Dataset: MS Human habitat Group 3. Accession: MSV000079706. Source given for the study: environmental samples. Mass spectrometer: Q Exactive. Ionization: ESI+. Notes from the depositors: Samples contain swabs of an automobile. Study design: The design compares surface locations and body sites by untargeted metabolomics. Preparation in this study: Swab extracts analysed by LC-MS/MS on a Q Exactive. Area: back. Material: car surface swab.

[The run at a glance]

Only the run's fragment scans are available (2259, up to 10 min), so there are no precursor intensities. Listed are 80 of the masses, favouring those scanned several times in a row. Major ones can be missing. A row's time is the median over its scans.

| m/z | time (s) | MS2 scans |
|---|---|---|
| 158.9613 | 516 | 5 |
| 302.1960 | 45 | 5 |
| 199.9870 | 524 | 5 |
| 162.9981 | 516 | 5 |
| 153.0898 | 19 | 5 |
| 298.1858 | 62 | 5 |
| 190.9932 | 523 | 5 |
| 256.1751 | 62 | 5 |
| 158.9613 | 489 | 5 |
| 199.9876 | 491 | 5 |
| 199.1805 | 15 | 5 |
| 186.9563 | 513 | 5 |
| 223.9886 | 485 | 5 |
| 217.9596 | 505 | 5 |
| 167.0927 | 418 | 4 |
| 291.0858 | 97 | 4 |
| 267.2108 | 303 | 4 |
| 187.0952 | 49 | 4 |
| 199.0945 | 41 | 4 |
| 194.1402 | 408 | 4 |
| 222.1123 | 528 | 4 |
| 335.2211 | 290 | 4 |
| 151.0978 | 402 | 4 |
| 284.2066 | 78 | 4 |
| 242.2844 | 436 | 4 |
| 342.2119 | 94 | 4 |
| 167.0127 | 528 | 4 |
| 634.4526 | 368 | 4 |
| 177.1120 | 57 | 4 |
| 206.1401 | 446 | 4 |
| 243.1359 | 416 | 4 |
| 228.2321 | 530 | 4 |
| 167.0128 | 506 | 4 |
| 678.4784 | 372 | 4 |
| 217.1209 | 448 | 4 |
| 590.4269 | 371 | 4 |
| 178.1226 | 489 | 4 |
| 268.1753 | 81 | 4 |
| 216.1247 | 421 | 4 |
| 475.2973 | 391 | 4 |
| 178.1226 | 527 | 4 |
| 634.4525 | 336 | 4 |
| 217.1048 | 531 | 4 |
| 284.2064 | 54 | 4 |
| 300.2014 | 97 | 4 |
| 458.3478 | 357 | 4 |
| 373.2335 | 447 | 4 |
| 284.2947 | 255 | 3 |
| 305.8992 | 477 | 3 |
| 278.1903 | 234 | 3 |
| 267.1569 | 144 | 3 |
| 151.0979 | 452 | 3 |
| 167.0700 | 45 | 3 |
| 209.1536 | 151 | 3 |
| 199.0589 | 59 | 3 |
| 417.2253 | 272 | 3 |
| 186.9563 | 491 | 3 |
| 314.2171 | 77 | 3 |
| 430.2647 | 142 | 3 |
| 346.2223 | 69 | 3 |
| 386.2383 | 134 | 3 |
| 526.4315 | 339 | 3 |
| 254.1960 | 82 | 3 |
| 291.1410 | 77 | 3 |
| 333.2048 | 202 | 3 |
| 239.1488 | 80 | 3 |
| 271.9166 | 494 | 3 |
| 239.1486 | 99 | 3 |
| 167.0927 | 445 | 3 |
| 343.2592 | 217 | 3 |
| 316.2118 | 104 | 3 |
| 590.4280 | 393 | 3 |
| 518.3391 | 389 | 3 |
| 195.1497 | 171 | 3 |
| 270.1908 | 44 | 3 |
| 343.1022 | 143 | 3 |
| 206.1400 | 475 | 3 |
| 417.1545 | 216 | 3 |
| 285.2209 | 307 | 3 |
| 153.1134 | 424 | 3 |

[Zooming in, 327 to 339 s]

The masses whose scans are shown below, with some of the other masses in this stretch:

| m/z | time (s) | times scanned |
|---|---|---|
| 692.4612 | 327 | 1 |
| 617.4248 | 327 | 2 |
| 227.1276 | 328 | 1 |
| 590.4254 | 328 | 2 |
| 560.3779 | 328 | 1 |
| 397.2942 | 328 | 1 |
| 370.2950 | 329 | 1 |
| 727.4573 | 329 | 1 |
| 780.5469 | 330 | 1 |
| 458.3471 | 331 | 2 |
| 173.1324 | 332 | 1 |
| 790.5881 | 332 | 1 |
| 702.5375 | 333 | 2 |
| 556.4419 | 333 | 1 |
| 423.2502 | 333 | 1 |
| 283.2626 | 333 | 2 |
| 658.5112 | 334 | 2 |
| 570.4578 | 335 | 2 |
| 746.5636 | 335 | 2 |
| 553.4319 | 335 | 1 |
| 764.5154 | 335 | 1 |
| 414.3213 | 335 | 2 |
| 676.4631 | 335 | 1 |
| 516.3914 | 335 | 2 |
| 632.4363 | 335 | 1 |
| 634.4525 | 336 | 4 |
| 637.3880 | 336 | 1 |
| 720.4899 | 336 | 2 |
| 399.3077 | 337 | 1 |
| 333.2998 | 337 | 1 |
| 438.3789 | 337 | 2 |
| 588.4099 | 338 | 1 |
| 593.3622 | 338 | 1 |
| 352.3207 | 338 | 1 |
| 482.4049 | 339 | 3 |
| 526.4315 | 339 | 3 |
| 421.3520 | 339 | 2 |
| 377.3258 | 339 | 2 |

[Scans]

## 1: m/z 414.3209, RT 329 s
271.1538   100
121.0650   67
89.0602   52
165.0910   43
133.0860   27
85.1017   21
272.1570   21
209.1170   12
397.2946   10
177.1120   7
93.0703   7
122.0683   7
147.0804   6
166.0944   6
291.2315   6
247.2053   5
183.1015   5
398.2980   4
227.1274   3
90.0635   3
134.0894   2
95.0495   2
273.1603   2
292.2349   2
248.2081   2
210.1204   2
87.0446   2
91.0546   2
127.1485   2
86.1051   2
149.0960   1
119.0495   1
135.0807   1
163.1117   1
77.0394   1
Likely formula C23H40O5 ([M+NH4]+, ion C23H44NO5+). Confidence 0.99.
Peak assignments:
- 397.2946 C23H41O5+ (loss of NH3)
- 271.1538 C14H23O5+
- 209.1170 C12H17O3+
- 183.1015 C10H15O3+
- 165.0910 C10H13O2+
- 147.0804 C10H11O+
- 121.0650 C8H9O+
- 93.0703 C7H9+
- 85.1017 C6H13+

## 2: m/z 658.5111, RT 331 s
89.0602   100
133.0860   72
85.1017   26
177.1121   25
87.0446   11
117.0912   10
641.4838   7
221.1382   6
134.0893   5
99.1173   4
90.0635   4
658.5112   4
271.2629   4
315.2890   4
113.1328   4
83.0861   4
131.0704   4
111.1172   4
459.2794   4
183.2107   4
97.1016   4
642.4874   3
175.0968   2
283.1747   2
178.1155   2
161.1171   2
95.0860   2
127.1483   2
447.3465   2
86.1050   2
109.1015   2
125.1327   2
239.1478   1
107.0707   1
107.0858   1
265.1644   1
[M+NH4]+ of C33H68O11; a weak lead is C13-Alcohol-10-ethoxylate, CCCCCCCCCCCCCOCCOCCOCCOCCOCCOCCOCCOCCOCCOCCO or something close to it. Confidence 0.52. Likely class: Organooxygen compounds.
Peak assignments:
- 658.5112 precursor
- 641.4838 C33H69O11+ (loss of NH3)
- 315.2890 C19H39O3+
- 271.2629 C17H35O2+
- 221.1382 C10H21O5+
- 177.1121 C8H17O4+
- 117.0912 C6H13O2+
- 99.1173 C7H15+
- 89.0602 C4H9O2+
- 87.0446 C4H7O2+
- 85.1017 C6H13+
Ranked candidates for C33H68O11 [M+NH4]+:
- C13-Alcohol-10-ethoxylate, CCCCCCCCCCCCCOCCOCCOCCOCCOCCOCCOCCOCCOCCOCCO: 0.41
- CC(C)CCCCCCCCCCOCCOCCOCCOCCOCCOCCOCCOCCOCCOCCO: 0.05
- other: 0.54

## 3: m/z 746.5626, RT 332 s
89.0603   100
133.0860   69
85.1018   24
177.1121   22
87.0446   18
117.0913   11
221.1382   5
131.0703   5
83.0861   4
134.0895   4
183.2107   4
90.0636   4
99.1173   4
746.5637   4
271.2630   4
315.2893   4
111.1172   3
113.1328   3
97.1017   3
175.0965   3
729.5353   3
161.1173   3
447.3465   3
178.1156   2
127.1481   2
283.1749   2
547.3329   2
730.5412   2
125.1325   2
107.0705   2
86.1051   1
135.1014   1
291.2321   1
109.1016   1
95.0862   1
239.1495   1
[M+NH4]+ of C37H76O13; a weak lead is CCCCCCCCCCCCCOCCOCCOCCOCCOCCOCCOCCOCCOCCOCCOCCOCCO or something close to it. Confidence 0.51.
Peak assignments:
- 746.5637 precursor
- 221.1382 C10H21O5+
- 183.2107 C13H27+
- 177.1121 C8H17O4+
- 131.0703 C6H11O3+
- 117.0913 C6H13O2+
- 89.0603 C4H9O2+
- 87.0446 C4H7O2+
- 85.1018 C6H13+
- 83.0861 C6H11+
Ranked candidates for C37H76O13 [M+NH4]+:
- CCCCCCCCCCCCCOCCOCCOCCOCCOCCOCCOCCOCCOCCOCCOCCOCCO: 0.37
- CC(C)CCCCCCCCCCOCCOCCOCCOCCOCCOCCOCCOCCOCCOCCOCCOCCO: 0.04
- other: 0.59

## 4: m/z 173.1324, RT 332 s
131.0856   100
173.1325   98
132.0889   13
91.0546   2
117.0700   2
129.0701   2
Best ion formula, uncertain: C13H17+. Confidence 0.85.
Peak assignments:
- 173.1325 precursor
- 131.0856 C10H11+ (loss of C3H6)

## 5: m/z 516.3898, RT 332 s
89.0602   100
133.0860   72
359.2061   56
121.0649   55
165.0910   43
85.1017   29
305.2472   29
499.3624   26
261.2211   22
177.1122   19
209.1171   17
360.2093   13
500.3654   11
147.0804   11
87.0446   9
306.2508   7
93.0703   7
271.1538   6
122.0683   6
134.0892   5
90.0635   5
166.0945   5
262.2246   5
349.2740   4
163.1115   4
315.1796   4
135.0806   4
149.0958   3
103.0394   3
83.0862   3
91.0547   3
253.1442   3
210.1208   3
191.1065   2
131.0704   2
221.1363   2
[M+NH4]+ of C28H50O7; a weak lead is CCCCCCCCCCc1ccc(OCCOCCOCCOCCOCCOCCO)cc1 or something close to it. Confidence 0.52. Likely class: Benzene and substituted derivatives.
Peak assignments:
- 499.3624 C28H51O7+ (loss of NH3)
- 359.2061 C18H31O7+
- 271.1538 C14H23O5+
- 261.2211 C18H29O+
- 209.1171 C12H17O3+
- 165.0910 C10H13O2+
- 147.0804 C10H11O+
- 121.0649 C8H9O+
- 93.0703 C7H9+
- 87.0446 C4H7O2+
- 85.1017 C6H13+
Ranked candidates for C28H50O7 [M+NH4]+:
- CCCCCCCCCCc1ccc(OCCOCCOCCOCCOCCOCCO)cc1: 0.30
- CCCCCCCC(C)(C)c1ccc(OCCOCCOCCOCCOCCOCCO)cc1 (in silico): 0.03
- other: 0.67

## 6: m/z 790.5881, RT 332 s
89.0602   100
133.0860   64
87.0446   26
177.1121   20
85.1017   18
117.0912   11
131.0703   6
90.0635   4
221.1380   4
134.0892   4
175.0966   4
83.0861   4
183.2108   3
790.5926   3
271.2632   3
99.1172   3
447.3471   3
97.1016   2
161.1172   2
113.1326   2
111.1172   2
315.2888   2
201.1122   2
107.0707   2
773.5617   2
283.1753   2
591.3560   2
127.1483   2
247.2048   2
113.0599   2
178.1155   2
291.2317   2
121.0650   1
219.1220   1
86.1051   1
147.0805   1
Likely formula C39H80O14 ([M+NH4]+, ion C39H84NO14+). Confidence 0.84.
Peak assignments:
- 790.5926 precursor
- 221.1380 C10H21O5+
- 177.1121 C8H17O4+
- 131.0703 C6H11O3+
- 117.0912 C6H13O2+
- 89.0602 C4H9O2+
- 87.0446 C4H7O2+
- 85.1017 C6H13+
Ranked candidates for C39H80O14 [M+NH4]+:
- CCCCCCCCCCCCCOCCOCCOCCOCCOCCOCCOCCOCCOCCOCCOCCOCCOCCO: 0.45
- CC(C)CCCCCCCCCCOCCOCCOCCOCCOCCOCCOCCOCCOCCOCCOCCOCCOCCO: 0.05
- other: 0.50

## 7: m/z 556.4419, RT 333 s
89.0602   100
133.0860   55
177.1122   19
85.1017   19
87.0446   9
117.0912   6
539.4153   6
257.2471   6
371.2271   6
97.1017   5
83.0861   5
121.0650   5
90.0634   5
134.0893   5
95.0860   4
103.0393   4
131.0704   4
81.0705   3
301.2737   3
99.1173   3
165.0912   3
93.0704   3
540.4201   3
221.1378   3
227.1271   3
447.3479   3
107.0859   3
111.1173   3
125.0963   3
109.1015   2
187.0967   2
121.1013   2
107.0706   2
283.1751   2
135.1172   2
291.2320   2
[M+NH4]+ of C28H58O9; a weak lead is Octaethylene glycol monododecyl ether, CCCCCCCCCCCCOCCOCCOCCOCCOCCOCCOCCOCCO or something close to it. Confidence 0.57.
Peak assignments:
- 539.4153 C28H59O9+ (loss of NH3)
- 371.2271 C16H35O9+
- 257.2471 C16H33O2+
- 177.1122 C8H17O4+
- 121.0650 C8H9O+
- 117.0912 C6H13O2+
- 97.1017 C7H13+
- 89.0602 C4H9O2+
- 87.0446 C4H7O2+
- 85.1017 C6H13+
- 83.0861 C6H11+

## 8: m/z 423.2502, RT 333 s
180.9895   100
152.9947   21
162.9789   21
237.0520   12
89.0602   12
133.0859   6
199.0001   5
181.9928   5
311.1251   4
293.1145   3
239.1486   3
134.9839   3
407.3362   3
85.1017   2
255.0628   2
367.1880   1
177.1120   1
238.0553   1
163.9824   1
Likely dibutyl 2-dibutoxyphosphorylbutanedioate, CCCCOC(=O)CC(C(=O)OCCCC)P(=O)(OCCCC)OCCCC (C20H39O7P, [M+H]+). Confidence 0.74.
Peak assignments:
- 237.0520 C8H14O6P+
- 199.0001 C4H8O7P+
- 180.9895 C4H6O6P+
- 162.9789 C4H4O5P+
- 152.9947 C3H6O5P+
- 89.0602 C4H9O2+
Ranked candidates for C20H39O7P [M+H]+:
- dibutyl 2-dibutoxyphosphorylbutanedioate, CCCCOC(=O)CC(C(=O)OCCCC)P(=O)(OCCCC)OCCCC: 0.74
- other: 0.26

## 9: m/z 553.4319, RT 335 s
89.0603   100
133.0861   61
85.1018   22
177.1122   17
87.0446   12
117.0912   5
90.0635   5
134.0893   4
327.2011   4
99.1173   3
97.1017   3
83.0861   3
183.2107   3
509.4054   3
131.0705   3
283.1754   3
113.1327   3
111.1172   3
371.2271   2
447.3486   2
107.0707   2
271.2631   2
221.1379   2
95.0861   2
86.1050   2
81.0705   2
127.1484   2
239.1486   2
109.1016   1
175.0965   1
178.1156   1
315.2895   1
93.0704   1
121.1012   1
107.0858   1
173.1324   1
Likely formula C29H60O9 ([M+H]+, ion C29H61O9+). Confidence 0.88.
Peak assignments:
- 177.1122 C8H17O4+
- 117.0912 C6H13O2+
- 89.0603 C4H9O2+
- 87.0446 C4H7O2+
- 85.1018 C6H13+
Ranked candidates for C29H60O9 [M+H]+:
- CCCCCCCCCCCCCOCCOCCOCCOCCOCCOCCOCCOCCO: 0.28
- other: 0.72

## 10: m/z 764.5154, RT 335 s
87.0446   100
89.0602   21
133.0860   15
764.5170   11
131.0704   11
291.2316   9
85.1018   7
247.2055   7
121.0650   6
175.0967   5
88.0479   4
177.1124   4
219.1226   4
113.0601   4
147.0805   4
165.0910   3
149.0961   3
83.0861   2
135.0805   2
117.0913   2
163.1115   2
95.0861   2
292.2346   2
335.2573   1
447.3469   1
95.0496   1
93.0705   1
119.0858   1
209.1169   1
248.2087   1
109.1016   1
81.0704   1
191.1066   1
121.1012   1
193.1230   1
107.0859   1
[M+NH4]+ of C39H70O13; best candidate, uncertain: CCCCCCCCCc1ccc(OCCOCCOCCOCCOCCOCCOCCOCCOCCOCCOCCOC(C)=O)cc1. Confidence 0.63.
Peak assignments:
- 764.5170 precursor
- 291.2316 C19H31O2+
- 247.2055 C17H27O+
- 219.1226 C10H19O5+
- 177.1124 C8H17O4+
- 175.0967 C8H15O4+
- 131.0704 C6H11O3+
- 121.0650 C8H9O+
- 113.0601 C6H9O2+
- 89.0602 C4H9O2+
- 87.0446 C4H7O2+
- 85.1018 C6H13+
Ranked candidates for C39H70O13 [M+NH4]+:
- CCCCCCCCCc1ccc(OCCOCCOCCOCCOCCOCCOCCOCCOCCOCCOCCOC(C)=O)cc1: 0.63
- other: 0.37

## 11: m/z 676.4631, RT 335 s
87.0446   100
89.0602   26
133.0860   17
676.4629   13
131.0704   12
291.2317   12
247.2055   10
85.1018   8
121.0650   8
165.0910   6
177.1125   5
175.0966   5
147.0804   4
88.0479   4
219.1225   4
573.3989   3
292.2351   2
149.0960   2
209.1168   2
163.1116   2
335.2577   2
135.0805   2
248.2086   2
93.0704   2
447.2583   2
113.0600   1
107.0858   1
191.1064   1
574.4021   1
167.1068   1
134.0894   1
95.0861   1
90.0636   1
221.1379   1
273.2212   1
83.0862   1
[M+NH4]+ of C35H62O11; best candidate, uncertain: CCCCCCCCCc1ccc(OCCOCCOCCOCCOCCOCCOCCOCCOCCOC(C)=O)cc1. Confidence 0.63.
Peak assignments:
- 676.4629 precursor
- 291.2317 C19H31O2+
- 247.2055 C17H27O+
- 177.1125 C8H17O4+
- 175.0966 C8H15O4+
- 165.0910 C10H13O2+
- 147.0804 C10H11O+
- 131.0704 C6H11O3+
- 121.0650 C8H9O+
- 89.0602 C4H9O2+
- 87.0446 C4H7O2+
- 85.1018 C6H13+
Ranked candidates for C35H62O11 [M+NH4]+:
- CCCCCCCCCc1ccc(OCCOCCOCCOCCOCCOCCOCCOCCOCCOC(C)=O)cc1: 0.63
- other: 0.37

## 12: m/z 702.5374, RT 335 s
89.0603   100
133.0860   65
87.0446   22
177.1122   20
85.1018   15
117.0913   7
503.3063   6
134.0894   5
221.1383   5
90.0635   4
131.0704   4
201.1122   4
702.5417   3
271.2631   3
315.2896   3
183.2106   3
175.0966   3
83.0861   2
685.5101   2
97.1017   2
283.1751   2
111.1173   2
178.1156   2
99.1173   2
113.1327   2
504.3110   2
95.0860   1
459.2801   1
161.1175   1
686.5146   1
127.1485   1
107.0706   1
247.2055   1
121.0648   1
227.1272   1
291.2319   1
Best ion formula, uncertain: C35H76NO12+. Confidence 0.58.
Peak assignments:
- 702.5417 precursor
- 503.3063 C22H47O12+
- 221.1383 C10H21O5+
- 177.1122 C8H17O4+
- 117.0913 C6H13O2+
- 89.0603 C4H9O2+
- 87.0446 C4H7O2+
- 85.1018 C6H13+
Ranked candidates for C35H72O12 [M+NH4]+:
- CCCCCCCCCCCCCOCCOCCOCCOCCOCCOCCOCCOCCOCCOCCOCCO: 0.41
- other: 0.59

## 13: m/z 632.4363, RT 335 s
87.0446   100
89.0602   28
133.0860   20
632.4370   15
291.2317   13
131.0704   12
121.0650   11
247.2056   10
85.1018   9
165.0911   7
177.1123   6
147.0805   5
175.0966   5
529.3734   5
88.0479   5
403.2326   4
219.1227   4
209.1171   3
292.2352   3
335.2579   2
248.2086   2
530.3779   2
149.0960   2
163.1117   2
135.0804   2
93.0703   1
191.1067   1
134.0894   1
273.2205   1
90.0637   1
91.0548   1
[M+NH4]+ of C33H58O10; best candidate, uncertain: CCCCCCCCCc1ccc(OCCOCCOCCOCCOCCOCCOCCOCCOC(C)=O)cc1. Confidence 0.63.
Peak assignments:
- 632.4370 precursor
- 529.3734 C29H53O8+
- 403.2326 C20H35O8+
- 291.2317 C19H31O2+
- 247.2056 C17H27O+
- 177.1123 C8H17O4+
- 175.0966 C8H15O4+
- 165.0911 C10H13O2+
- 147.0805 C10H11O+
- 131.0704 C6H11O3+
- 121.0650 C8H9O+
- 89.0602 C4H9O2+
- 87.0446 C4H7O2+
- 85.1018 C6H13+
Ranked candidates for C33H58O10 [M+NH4]+:
- CCCCCCCCCc1ccc(OCCOCCOCCOCCOCCOCCOCCOCCOC(C)=O)cc1: 0.63
- CCCCCCCCCc1ccc(OCCOCCOCCOCCOCCOCCOCCOCCOCC=O)cc1: 0.05
- other: 0.32

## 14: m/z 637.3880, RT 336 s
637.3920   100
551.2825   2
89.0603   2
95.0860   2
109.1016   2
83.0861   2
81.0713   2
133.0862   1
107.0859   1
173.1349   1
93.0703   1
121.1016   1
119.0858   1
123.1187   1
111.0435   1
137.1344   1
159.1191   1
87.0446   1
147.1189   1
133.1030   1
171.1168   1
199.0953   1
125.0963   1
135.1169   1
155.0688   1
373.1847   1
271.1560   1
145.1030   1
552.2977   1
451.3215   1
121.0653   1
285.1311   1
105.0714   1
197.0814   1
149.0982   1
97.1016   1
Elutes with scan 13, and the two masses fit one molecule, C33H58O10, as [M+NH4]+ there and [M+Na]+ here. [M+Na]+ of C33H58O10; best candidate, uncertain: CCCCCCCCCc1ccc(OCCOCCOCCOCCOCCOCCOCCOCCOC(C)=O)cc1. This ion alone may not settle the call. Confidence 0.51.
Peak assignments:
- 637.3920 precursor
- 551.2825 C27H44NaO10+ (loss of C6H14)
- 451.3215 C30H43O3+
- 285.1311 C12H22NaO6+
- 199.0953 C8H16NaO4+
- 197.0814 C10H13O4+
- 171.1168 C13H15+
- 155.0688 C6H12NaO3+
- 135.1169 C10H15+
- 125.0963 C8H13O+
- 121.1016 C9H13+
- 121.0653 C8H9O+
- 119.0858 C9H11+
- 111.0435 C6H7O2+
- 109.1016 C8H13+
- 107.0859 C8H11+
- 97.1016 C7H13+
- 95.0860 C7H11+
- 93.0703 C7H9+
- 89.0603 C4H9O2+
- 87.0446 C4H7O2+
- 83.0861 C6H11+

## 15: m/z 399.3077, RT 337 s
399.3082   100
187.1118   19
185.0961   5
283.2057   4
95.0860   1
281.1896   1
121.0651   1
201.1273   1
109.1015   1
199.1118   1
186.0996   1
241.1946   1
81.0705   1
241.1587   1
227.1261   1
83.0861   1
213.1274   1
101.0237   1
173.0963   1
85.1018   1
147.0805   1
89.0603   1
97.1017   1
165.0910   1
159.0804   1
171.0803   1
Best ion formula, uncertain: C21H44NaO5+. This ion alone may not settle the call.

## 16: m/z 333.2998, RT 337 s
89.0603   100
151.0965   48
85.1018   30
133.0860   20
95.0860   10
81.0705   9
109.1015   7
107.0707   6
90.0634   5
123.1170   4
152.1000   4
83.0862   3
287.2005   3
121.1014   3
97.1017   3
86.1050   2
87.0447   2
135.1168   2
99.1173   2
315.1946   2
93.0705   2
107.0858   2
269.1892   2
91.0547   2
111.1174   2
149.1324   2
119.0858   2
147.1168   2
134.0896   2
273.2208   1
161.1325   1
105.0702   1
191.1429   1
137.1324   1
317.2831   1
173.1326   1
[M+H]+ of C19H40O4; a weak lead is 2-[2-(2-tridecoxyethoxy)ethoxy]ethanol, CCCCCCCCCCCCCOCCOCCOCCO or something close to it. Confidence 0.61. Likely class: Organooxygen compounds.
Peak assignments:
- 151.0965 C6H15O4+
- 123.1170 C9H15+
- 109.1015 C8H13+
- 107.0707 C4H11O3+
- 95.0860 C7H11+
- 85.1018 C6H13+
- 81.0705 C6H9+

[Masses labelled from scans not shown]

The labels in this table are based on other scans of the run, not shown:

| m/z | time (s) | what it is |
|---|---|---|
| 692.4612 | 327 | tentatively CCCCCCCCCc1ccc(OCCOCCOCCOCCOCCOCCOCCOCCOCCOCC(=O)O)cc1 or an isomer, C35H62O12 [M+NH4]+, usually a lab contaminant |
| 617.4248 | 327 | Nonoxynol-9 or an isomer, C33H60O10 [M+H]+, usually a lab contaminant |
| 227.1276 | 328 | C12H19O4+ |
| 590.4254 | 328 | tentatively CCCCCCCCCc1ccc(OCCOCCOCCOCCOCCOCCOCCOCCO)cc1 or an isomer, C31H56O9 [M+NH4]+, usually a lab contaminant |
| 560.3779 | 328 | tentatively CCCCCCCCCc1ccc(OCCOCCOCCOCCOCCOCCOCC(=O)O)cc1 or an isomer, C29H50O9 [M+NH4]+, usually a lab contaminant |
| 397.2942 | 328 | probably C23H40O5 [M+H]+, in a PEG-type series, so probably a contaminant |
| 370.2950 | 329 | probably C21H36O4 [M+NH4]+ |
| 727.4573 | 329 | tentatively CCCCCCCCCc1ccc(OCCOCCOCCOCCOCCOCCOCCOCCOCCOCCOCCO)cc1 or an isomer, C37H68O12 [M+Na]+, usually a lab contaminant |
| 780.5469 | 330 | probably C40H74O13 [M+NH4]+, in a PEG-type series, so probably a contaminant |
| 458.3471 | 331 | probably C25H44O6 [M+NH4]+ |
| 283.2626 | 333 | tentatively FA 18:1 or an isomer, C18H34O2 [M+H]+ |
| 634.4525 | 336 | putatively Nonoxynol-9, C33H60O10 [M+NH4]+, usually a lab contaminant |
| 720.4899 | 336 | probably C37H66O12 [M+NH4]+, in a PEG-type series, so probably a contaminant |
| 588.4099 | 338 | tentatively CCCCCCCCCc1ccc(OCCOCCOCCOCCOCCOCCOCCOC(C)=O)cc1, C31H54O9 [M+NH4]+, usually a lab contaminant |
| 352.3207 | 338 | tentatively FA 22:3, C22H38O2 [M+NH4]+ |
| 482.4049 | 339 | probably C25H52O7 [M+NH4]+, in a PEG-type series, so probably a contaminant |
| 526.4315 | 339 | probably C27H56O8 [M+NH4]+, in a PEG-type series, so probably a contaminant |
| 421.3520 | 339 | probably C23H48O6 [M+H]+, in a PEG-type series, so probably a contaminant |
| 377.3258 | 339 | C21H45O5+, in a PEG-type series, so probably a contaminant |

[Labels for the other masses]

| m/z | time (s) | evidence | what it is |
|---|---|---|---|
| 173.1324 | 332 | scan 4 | tentatively C13H17+ |
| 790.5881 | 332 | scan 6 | probably C39H80O14 [M+NH4]+ |
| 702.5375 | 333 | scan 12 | tentatively C35H76NO12+ |
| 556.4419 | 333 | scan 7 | tentatively Octaethylene glycol monododecyl ether or an isomer, C28H58O9 [M+NH4]+, usually a lab contaminant |
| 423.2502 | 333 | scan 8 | likely dibutyl 2-dibutoxyphosphorylbutanedioate, C20H39O7P [M+H]+, usually a lab contaminant |
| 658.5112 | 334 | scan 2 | tentatively C13-Alcohol-10-ethoxylate or an isomer, C33H68O11 [M+NH4]+, usually a lab contaminant |
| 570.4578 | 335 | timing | probably [M+NH4]+ of the molecule that gives 553.4319 (C29H60O9), in a PEG-type series, so probably a contaminant |
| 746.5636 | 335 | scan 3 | tentatively CCCCCCCCCCCCCOCCOCCOCCOCCOCCOCCOCCOCCOCCOCCOCCOCCO or an isomer, C37H76O13 [M+NH4]+, usually a lab contaminant |
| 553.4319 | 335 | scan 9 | probably C29H60O9 [M+H]+, in a PEG-type series, so probably a contaminant |
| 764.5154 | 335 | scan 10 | tentatively CCCCCCCCCc1ccc(OCCOCCOCCOCCOCCOCCOCCOCCOCCOCCOCCOC(C)=O)cc1, C39H70O13 [M+NH4]+, usually a lab contaminant |
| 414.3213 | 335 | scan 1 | probably C23H40O5 [M+NH4]+ |
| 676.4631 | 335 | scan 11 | tentatively CCCCCCCCCc1ccc(OCCOCCOCCOCCOCCOCCOCCOCCOCCOC(C)=O)cc1, C35H62O11 [M+NH4]+, usually a lab contaminant |
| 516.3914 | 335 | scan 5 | tentatively CCCCCCCCCCc1ccc(OCCOCCOCCOCCOCCOCCO)cc1 or an isomer, C28H50O7 [M+NH4]+, usually a lab contaminant |
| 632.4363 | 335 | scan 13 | tentatively CCCCCCCCCc1ccc(OCCOCCOCCOCCOCCOCCOCCOCCOC(C)=O)cc1, C33H58O10 [M+NH4]+, usually a lab contaminant |
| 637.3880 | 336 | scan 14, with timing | probably [M+Na]+ of the molecule that gives 632.4363 (C33H58O10), usually a lab contaminant |
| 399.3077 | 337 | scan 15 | tentatively C21H44NaO5+ |
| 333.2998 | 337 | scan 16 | tentatively 2-[2-(2-tridecoxyethoxy)ethoxy]ethanol or an isomer, C19H40O4 [M+H]+, usually a lab contaminant |
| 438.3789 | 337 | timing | probably [M+NH4]+ of the molecule that gives 421.3520 (C23H48O6), in a PEG-type series, so probably a contaminant |
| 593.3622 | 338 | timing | probably [M+Na]+ of the molecule that gives 588.4099 (C31H54O9), usually a lab contaminant |

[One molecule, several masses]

- At 335 s, 2 masses probably come from one molecule, C29H60O9, in a PEG-type series, so probably a contaminant: 553.4319 [M+H]+ and 570.4578 [M+NH4]+.
- At 335 s, 2 masses probably come from one molecule, tentatively CCCCCCCCCc1ccc(OCCOCCOCCOCCOCCOCCOCCOCCOC(C)=O)cc1 (C33H58O10), usually a lab contaminant: 632.4363 [M+NH4]+ and 637.3880 [M+Na]+.
- At 338 s, 2 masses probably come from one molecule, tentatively CCCCCCCCCc1ccc(OCCOCCOCCOCCOCCOCCOCCOC(C)=O)cc1 (C31H54O9), usually a lab contaminant: 588.4099 [M+NH4]+ and 593.3622 [M+Na]+.
- At 339 s, 2 masses probably come from one molecule, C23H48O6, in a PEG-type series, so probably a contaminant: 421.3520 [M+H]+ and 438.3789 [M+NH4]+.